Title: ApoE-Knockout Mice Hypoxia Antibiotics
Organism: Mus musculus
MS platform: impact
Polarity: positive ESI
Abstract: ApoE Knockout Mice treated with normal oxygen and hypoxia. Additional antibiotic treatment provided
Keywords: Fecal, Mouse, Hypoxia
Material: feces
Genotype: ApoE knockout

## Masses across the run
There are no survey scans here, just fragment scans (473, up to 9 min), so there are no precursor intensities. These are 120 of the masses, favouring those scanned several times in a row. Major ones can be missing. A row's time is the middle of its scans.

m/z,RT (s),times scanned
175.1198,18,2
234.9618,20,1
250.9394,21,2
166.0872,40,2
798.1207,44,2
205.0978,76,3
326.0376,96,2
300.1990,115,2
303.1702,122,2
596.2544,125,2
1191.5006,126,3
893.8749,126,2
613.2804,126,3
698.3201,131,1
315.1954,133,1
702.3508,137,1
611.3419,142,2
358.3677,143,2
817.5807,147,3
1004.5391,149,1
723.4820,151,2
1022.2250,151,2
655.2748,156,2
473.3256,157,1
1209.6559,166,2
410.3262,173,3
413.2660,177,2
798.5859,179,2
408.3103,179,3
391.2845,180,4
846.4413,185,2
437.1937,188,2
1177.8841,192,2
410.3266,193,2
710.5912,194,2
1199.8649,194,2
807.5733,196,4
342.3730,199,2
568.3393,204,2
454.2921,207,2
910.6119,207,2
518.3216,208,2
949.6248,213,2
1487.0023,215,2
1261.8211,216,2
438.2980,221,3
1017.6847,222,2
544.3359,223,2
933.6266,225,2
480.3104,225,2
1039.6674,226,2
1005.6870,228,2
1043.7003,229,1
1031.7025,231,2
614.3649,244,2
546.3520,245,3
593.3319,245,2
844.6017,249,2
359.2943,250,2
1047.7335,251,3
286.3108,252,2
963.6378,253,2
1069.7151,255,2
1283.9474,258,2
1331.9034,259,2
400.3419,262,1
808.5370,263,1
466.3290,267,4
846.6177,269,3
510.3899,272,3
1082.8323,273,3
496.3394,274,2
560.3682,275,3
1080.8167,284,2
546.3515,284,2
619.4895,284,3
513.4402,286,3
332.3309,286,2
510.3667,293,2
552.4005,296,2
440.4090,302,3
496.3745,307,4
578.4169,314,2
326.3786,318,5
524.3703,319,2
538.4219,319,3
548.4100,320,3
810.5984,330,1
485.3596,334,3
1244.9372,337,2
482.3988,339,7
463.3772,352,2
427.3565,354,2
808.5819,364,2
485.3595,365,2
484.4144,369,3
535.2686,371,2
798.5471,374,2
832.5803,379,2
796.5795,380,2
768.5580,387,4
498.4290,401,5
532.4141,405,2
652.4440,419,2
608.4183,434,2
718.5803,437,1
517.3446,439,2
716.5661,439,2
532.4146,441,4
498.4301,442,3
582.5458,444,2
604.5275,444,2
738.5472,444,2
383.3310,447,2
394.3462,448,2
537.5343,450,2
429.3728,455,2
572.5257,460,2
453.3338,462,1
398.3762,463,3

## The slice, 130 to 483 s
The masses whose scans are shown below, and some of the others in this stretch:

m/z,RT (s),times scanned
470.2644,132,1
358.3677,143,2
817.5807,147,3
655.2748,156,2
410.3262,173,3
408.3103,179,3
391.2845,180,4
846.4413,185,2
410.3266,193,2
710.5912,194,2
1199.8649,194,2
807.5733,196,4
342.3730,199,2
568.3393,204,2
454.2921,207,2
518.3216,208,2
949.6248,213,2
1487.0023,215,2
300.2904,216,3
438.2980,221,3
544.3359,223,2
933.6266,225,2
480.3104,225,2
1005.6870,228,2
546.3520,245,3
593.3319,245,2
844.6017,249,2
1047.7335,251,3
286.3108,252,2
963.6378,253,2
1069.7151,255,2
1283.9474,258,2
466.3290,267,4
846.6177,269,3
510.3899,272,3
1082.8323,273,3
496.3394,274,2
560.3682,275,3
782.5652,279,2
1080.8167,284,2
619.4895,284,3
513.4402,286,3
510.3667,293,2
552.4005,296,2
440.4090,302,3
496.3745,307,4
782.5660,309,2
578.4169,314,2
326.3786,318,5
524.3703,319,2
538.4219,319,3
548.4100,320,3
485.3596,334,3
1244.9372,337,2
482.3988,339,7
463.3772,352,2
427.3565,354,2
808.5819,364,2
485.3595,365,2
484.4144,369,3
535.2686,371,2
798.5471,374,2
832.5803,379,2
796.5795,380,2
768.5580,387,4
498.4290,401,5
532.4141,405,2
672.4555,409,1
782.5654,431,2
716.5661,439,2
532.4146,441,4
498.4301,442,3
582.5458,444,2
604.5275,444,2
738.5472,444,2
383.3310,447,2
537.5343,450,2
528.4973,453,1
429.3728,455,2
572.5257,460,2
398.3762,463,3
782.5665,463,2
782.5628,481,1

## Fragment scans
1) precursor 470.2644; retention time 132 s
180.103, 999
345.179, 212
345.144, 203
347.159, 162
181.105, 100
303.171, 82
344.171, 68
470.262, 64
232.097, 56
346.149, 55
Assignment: Assigned ions: 345.144 C18H21N2O5+, 303.171 C17H23N2O3+, 232.097 C13H14NO3+, 180.103 C10H14NO2+. Ion formula probably C26H36N3O5+. May be an in-source fragment. Estimated probability 0.51.

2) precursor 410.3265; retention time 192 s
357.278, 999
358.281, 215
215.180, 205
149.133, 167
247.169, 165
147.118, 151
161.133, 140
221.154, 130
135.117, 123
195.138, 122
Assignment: Assigned ions: 357.278 C24H37O2+, 221.154 C14H21O2+, 215.180 C16H23+, 161.133 C12H17+, 149.133 C11H17+, 147.118 C11H15+. [M+NH4]+ of C24H40O4. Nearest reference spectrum Deoxycholic acid, CC(CCC(=O)O)C1CCC2C3CCC4CC(O)CCC4(C)C3CC(O)C12C; the fit is partial, so an isomer is as likely. Could also be ChenoDeoxyCholic acid (CC(CCC(=O)O)C1CCC2C3C(O)CC4CC(O)CCC4(C)C3CCC12C).

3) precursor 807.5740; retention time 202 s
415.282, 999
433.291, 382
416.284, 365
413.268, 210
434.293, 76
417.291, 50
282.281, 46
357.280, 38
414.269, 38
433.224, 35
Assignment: Elutes with scan 2, and together they fit one molecule, C24H40O4, as [M+NH4]+ there and [2M+Na]+ here. So this ion is probably C48H80NaO8+.

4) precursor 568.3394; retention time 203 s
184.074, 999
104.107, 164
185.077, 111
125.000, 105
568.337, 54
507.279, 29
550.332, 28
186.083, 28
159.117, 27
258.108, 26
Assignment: Fragments: 184.074 C5H15NO4P+, 125.000 C2H6O4P+, 104.107 C5H14NO+. [M+H]+ of LPC 22:6, C30H50NO7P (rule-based lipid annotation).

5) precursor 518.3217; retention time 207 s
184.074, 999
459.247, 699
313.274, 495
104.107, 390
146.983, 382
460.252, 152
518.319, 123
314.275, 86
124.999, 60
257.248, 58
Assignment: The ion is C24H50NNaO7P+. Estimated probability 1.00.

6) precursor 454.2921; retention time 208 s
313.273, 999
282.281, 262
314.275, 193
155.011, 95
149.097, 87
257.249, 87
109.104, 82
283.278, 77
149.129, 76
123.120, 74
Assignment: Fragment formulas: 313.273 C19H37O3+, 282.281 C18H36NO+. Lipid: LPE 16:0 (C21H44NO7P, [M+H]+).

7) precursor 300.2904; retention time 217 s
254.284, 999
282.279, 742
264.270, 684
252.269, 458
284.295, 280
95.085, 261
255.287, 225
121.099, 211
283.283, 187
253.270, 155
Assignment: Fragments: 282.279 C18H36NO+, 254.284 C17H36N+. The ion is C18H38NO2+. Estimated probability 0.98.

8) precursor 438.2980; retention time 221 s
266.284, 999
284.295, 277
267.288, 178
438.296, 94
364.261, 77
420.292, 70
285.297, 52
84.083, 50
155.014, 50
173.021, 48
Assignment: The precursor loses C3H6O2 (methyl acetate or propionic acid) to 364.261. Level 3: C21H44NO6P | [M+H]+ | LPE O-16:1 or isomer.

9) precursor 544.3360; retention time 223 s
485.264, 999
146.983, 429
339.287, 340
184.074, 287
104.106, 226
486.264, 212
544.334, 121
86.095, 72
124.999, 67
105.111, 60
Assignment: Fragments: 485.264 C23H43NaO7P+, 339.287 C19H40NaO3+, 146.983 C2H5NaO4P+, 104.106 C5H14NO+. The ion is C26H52NNaO7P+. Estimated probability 1.00.

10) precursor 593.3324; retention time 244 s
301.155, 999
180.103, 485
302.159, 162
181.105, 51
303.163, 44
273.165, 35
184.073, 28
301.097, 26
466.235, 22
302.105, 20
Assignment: The ion is C33H45N4O6+. Estimated probability 1.00.

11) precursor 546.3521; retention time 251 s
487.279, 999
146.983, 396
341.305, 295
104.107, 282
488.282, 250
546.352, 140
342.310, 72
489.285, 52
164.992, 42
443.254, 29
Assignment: Assigned product ions: 487.279 C23H45NaO7P+, 341.305 C21H41O3+, 146.983 C2H5NaO4P+, 104.107 C5H14NO+. LPC 18:0, C26H54NO7P, [M+Na]+ (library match).

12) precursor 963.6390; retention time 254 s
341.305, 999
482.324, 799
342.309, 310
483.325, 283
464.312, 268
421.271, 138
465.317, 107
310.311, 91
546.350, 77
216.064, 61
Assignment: Fragment formulas: 482.324 C23H49NO7P+, 341.305 C21H41O3+. The ion is C46H97N2O14P2+. Estimated probability 0.95.

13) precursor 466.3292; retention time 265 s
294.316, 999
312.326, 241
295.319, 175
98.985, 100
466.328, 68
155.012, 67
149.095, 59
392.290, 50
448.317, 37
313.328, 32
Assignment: Assigned product ions: 312.326 C20H42NO+, 294.316 C20H40N+, 98.985 H4O4P+. C23H49NO6P+; most likely C23H48NO6P as [M+H]+. No structure assigned. Estimated probability 0.96.
Possible structures for C23H48NO6P [M+H]+ (probability):
CCCCCCCCC=CCCCCCCCCNCCOP(=O)(O)OCC(O)CO (in silico): 9%
none of these: 91%

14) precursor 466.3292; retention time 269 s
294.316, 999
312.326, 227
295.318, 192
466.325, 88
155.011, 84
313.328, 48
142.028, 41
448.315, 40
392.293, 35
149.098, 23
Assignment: Assigned product ions: 312.326 C20H42NO+, 294.316 C20H40N+, 155.011 C3H8O5P+. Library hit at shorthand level: LPE O-18:1 | C23H48NO6P | [M+H]+.

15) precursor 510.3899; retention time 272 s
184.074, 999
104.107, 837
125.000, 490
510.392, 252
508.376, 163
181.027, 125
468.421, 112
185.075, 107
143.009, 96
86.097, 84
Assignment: Level 3: C26H56NO6P | [M+H]+ | LPC O-18:0 or isomer.

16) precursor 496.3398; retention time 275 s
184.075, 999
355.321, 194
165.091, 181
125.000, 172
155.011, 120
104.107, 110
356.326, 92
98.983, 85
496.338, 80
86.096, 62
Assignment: Peaks explained: 355.321 C22H43O3+, 184.075 C5H15NO4P+, 165.091 C10H13O2+, 125.000 C2H6O4P+. The ion is C24H51NO7P+. Estimated probability 0.99.

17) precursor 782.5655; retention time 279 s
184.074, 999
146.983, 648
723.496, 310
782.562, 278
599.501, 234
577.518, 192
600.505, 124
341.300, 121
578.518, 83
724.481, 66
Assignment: Assigned ions: 723.496 C39H73NaO8P+, 599.501 C37H68NaO4+, 146.983 C2H5NaO4P+. The ion is C42H82NNaO8P+. Estimated probability 1.00.

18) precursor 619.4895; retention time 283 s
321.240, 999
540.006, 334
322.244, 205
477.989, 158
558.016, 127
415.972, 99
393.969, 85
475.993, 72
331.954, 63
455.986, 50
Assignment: The ion is C36H68NaO6+. Estimated probability 0.90.

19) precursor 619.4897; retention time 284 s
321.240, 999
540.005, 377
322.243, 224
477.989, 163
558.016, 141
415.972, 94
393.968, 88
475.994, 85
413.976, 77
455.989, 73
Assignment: The ion is C36H68NaO6+. Estimated probability 0.90.

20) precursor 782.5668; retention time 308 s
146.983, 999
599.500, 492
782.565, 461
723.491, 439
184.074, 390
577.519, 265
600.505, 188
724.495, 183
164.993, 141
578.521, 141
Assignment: Assigned ions: 599.500 C37H68NaO4+, 164.993 C2H7NaO5P+, 146.983 C2H5NaO4P+. C42H82NNaO8P+; most likely C42H82NO8P as [M+Na]+. No structure assigned. Estimated probability 0.96.

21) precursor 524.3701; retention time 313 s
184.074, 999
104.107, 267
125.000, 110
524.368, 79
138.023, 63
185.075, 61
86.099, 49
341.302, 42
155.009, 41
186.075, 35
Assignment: Fragments: 184.074 C5H15NO4P+, 125.000 C2H6O4P+, 104.107 C5H14NO+. Level 3: LPC 18:0 | C26H54NO7P | [M+H]+.

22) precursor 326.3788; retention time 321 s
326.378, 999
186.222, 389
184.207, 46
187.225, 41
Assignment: Peaks explained: 186.222 C12H28N+, 184.207 C12H26N+. Didecyl-dimethylammonium, CCCCCCCCCC[N+](C)(C)CCCCCCCCCC or a close isomer (C22H48N, [M]+). Estimated probability 0.95.
Possible structures for C22H48N [M]+ (probability):
Didecyl-dimethylammonium, CCCCCCCCCC[N+](C)(C)CCCCCCCCCC: 48%
none of these: 52%

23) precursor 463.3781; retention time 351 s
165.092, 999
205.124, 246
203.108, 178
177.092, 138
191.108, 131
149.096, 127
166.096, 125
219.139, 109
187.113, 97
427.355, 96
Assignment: Assigned ions: 191.108 C12H15O2+, 187.113 C13H15O+, 177.092 C11H13O2+, 165.092 C10H13O2+, 149.096 C10H13O+. C29H51O4+; most likely C29H50O4 as [M+H]+. No structure assigned. Estimated probability 0.95.
Possible structures for C29H50O4 [M+H]+ (probability):
Cc1c(C)c2c(c(C)c1O)CCC(C)(CCCC(C)CCCC(C)(O)CCCC(C)(C)O)O2: 22%
Cc1c(C)c2c(c(C)c1O)CCC(C)(CCCC(C)CC(O)CC(C)CCCC(C)(C)O)O2: 5%
CC1=C(C)C(=O)C(CCC(C)(O)CCCC(C)CCCC(C)CCCC(C)CO)=C(C)C1=O: 4%
none of these: 69%

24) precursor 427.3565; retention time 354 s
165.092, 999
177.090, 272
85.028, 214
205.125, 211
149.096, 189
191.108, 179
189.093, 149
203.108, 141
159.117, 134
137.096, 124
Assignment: Appears at about the same time as scan 23, and the two masses fit one molecule, C29H50O4, as [M+H]+ there and [M+H-2H2O]+ here. So this ion is probably C29H47O2+.
Possible structures for C29H46O2 [M+H]+ (probability):
Cc1c(C)c2c(c(C)c1O)CCC(C)(CCCC(C)CC=CC(C)C=CCC(C)C)O2: 11%
CC(C)=CCCC(C)=CCCC(C)CCCC1(C)CCc2c(C)c(O)c(C)c(C)c2O1: 9%
CC(C)=CCCC(C)CCCC(C)=CCCC1(C)CCc2c(C)c(O)c(C)c(C)c2O1 (in silico): 3%
none of these: 77%

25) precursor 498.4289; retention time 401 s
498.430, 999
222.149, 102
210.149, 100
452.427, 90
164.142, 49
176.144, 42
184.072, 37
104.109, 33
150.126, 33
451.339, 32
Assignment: Tentative formulas, best first: C33H56NO2+ 0.40.

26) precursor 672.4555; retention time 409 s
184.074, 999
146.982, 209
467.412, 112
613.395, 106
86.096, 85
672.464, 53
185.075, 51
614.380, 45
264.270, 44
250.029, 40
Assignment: Ion formula probably C34H68NNaO8P+. This ion alone may not settle the call. Estimated probability 0.87.

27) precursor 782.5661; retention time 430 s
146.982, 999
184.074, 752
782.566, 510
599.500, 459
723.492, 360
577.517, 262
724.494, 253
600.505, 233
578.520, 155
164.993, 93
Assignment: Assigned ions: 599.500 C37H68NaO4+, 146.982 C2H5NaO4P+. C42H82NNaO8P+; most likely C42H82NO8P as [M+Na]+. No structure assigned. Estimated probability 0.95. Likely class: Glycerophospholipids.

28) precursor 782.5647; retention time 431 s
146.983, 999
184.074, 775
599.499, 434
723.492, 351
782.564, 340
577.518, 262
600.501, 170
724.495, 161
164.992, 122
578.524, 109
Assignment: Assigned ions: 723.492 C39H73NaO8P+, 164.992 C2H7NaO5P+, 146.983 C2H5NaO4P+. C42H82NNaO8P+; most likely C42H82NO8P as [M+Na]+. No structure assigned. Estimated probability 0.95. Likely class: Glycerophospholipids.

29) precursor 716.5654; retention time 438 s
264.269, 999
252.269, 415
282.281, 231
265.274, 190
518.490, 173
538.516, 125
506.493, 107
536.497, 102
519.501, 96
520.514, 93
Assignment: Assigned ions: 506.493 C33H64NO2+, 282.281 C18H36NO+, 264.269 C18H34N+, 252.269 C17H34N+. C40H78NO9+; most likely C40H77NO9 as [M+H]+. No structure assigned. Estimated probability 0.95. Likely class: Sphingolipids.

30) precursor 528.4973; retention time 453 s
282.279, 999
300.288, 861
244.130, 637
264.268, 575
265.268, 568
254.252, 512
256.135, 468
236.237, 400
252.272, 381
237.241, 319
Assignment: Assigned product ions: 282.279 C18H36NO+, 264.268 C18H34N+, 236.237 C16H30N+. Tentatively the lipid Cer 32:0;O3 (C32H65NO4, [M+H]+). Much of the strong signal is not assigned to this ion.

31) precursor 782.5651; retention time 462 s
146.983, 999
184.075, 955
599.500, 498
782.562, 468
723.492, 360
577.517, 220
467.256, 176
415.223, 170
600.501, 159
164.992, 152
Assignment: Fragments: 723.492 C39H73NaO8P+, 599.500 C37H68NaO4+, 577.517 C35H70NaO4+, 467.256 C23H41NaO6P+, 164.992 C2H7NaO5P+, 146.983 C2H5NaO4P+. The ion is C42H82NNaO8P+. Estimated probability 1.00.

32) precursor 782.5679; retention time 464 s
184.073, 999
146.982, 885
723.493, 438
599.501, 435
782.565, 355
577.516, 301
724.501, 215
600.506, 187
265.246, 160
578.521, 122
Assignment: The ion is C42H82NNaO8P+. Estimated probability 1.00. Likely class: Glycerophospholipids.

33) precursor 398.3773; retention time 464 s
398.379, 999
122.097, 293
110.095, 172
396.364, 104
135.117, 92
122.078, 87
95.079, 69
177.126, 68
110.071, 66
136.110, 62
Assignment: By mass alone: 135.117 C10H15+, 110.071 C5H8N3+.

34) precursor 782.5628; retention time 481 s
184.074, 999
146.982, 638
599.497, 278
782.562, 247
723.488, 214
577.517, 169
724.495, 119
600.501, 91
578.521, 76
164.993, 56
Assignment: Assigned product ions: 577.517 C35H70NaO4+, 164.993 C2H7NaO5P+, 146.982 C2H5NaO4P+. The ion is C42H82NNaO8P+. Estimated probability 1.00.

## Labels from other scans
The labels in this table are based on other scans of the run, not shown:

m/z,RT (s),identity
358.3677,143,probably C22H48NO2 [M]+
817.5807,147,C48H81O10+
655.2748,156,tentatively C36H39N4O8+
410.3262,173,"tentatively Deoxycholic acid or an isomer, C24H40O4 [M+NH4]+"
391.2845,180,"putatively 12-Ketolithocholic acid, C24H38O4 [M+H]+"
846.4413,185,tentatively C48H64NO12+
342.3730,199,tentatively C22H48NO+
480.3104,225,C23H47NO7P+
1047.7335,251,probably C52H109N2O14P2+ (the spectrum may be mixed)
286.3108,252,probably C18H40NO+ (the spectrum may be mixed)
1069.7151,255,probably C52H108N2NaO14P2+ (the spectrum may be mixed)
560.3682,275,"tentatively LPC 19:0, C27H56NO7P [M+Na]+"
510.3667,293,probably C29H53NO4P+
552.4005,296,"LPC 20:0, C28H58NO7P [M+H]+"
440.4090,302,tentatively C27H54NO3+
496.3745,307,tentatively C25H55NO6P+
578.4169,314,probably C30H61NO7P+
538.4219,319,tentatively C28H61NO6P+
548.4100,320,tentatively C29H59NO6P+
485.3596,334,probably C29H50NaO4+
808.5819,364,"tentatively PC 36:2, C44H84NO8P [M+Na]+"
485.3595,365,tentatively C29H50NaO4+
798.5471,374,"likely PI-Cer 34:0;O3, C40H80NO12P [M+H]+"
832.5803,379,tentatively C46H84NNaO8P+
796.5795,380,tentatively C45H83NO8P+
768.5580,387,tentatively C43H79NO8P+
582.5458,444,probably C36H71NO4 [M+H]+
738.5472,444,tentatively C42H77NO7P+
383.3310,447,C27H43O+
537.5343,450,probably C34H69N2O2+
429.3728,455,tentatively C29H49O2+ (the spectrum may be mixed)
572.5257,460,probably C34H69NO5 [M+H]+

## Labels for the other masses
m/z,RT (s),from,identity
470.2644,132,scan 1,tentatively C26H36N3O5+
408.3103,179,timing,probably [M+NH4]+ of the molecule that gives 391.2845 (putatively 12-Ketolithocholic acid)
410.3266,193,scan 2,"tentatively Deoxycholic acid or an isomer, C24H40O4 [M+NH4]+"
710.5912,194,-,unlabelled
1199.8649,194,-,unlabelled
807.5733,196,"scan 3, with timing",probably [2M+Na]+ of the molecule that gives 410.3266 (tentatively Deoxycholic acid or an isomer)
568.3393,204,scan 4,"LPC 22:6, C30H50NO7P [M+H]+"
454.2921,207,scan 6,"LPE 16:0, C21H44NO7P [M+H]+"
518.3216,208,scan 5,C24H50NNaO7P+
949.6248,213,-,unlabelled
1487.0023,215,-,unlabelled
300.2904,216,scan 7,C18H38NO2+
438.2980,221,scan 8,"tentatively LPE O-16:1 or an isomer, C21H44NO6P [M+H]+"
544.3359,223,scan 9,C26H52NNaO7P+
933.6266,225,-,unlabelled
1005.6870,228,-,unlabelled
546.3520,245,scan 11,"putatively LPC 18:0, C26H54NO7P [M+Na]+"
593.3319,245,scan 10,C33H45N4O6+
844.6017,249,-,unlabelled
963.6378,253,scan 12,C46H97N2O14P2+
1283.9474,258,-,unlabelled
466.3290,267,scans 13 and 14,"putatively LPE O-18:1, C23H48NO6P [M+H]+"
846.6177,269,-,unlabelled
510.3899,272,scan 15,"tentatively LPC O-18:0 or an isomer, C26H56NO6P [M+H]+"
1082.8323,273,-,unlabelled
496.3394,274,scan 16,C24H51NO7P+
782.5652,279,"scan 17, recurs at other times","C42H82NNaO8P+ (perhaps background, or a peak's tail)"
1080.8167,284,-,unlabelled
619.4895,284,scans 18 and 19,C36H68NaO6+
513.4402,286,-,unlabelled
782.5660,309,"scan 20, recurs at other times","probably C42H82NO8P [M+Na]+ (perhaps background, or a peak's tail)"
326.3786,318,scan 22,"Didecyl-dimethylammonium or an isomer, C22H48N [M]+, usually a lab contaminant"
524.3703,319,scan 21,"LPC 18:0, C26H54NO7P [M+H]+"
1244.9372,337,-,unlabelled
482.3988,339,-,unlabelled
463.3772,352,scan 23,probably C29H50O4 [M+H]+
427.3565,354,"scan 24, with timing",probably [M+H-2H2O]+ of the molecule that gives 463.3772 (C29H50O4)
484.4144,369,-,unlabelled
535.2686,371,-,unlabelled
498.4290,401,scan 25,unlabelled
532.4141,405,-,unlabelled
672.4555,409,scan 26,tentatively C34H68NNaO8P+
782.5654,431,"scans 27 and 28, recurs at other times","probably C42H82NO8P [M+Na]+ (perhaps background, or a peak's tail)"
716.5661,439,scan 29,probably C40H77NO9 [M+H]+
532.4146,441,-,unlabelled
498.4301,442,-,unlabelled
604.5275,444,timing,probably [M+Na]+ of the molecule that gives 582.5458 (C36H71NO4)
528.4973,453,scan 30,"tentatively Cer 32:0;O3, C32H65NO4 [M+H]+ (the spectrum may be mixed)"
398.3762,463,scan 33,unlabelled
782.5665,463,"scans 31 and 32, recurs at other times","C42H82NNaO8P+ (perhaps background, or a peak's tail)"
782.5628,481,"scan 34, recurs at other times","C42H82NNaO8P+ (perhaps background, or a peak's tail)"

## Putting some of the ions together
- At 180 s, 2 masses probably come from one molecule, putatively 12-Ketolithocholic acid (C24H38O4): 391.2845 [M+H]+ and 408.3103 [M+NH4]+.
- At 193 s, 2 masses probably come from one molecule, tentatively Deoxycholic acid or an isomer (C24H40O4): 410.3266 [M+NH4]+ and 807.5733 [2M+Na]+.
- At 352 s, 2 masses probably come from one molecule, C29H50O4: 463.3772 [M+H]+ and 427.3565 [M+H-2H2O]+.
- At 444 s, 2 masses probably come from one molecule, C36H71NO4: 582.5458 [M+H]+ and 604.5275 [M+Na]+.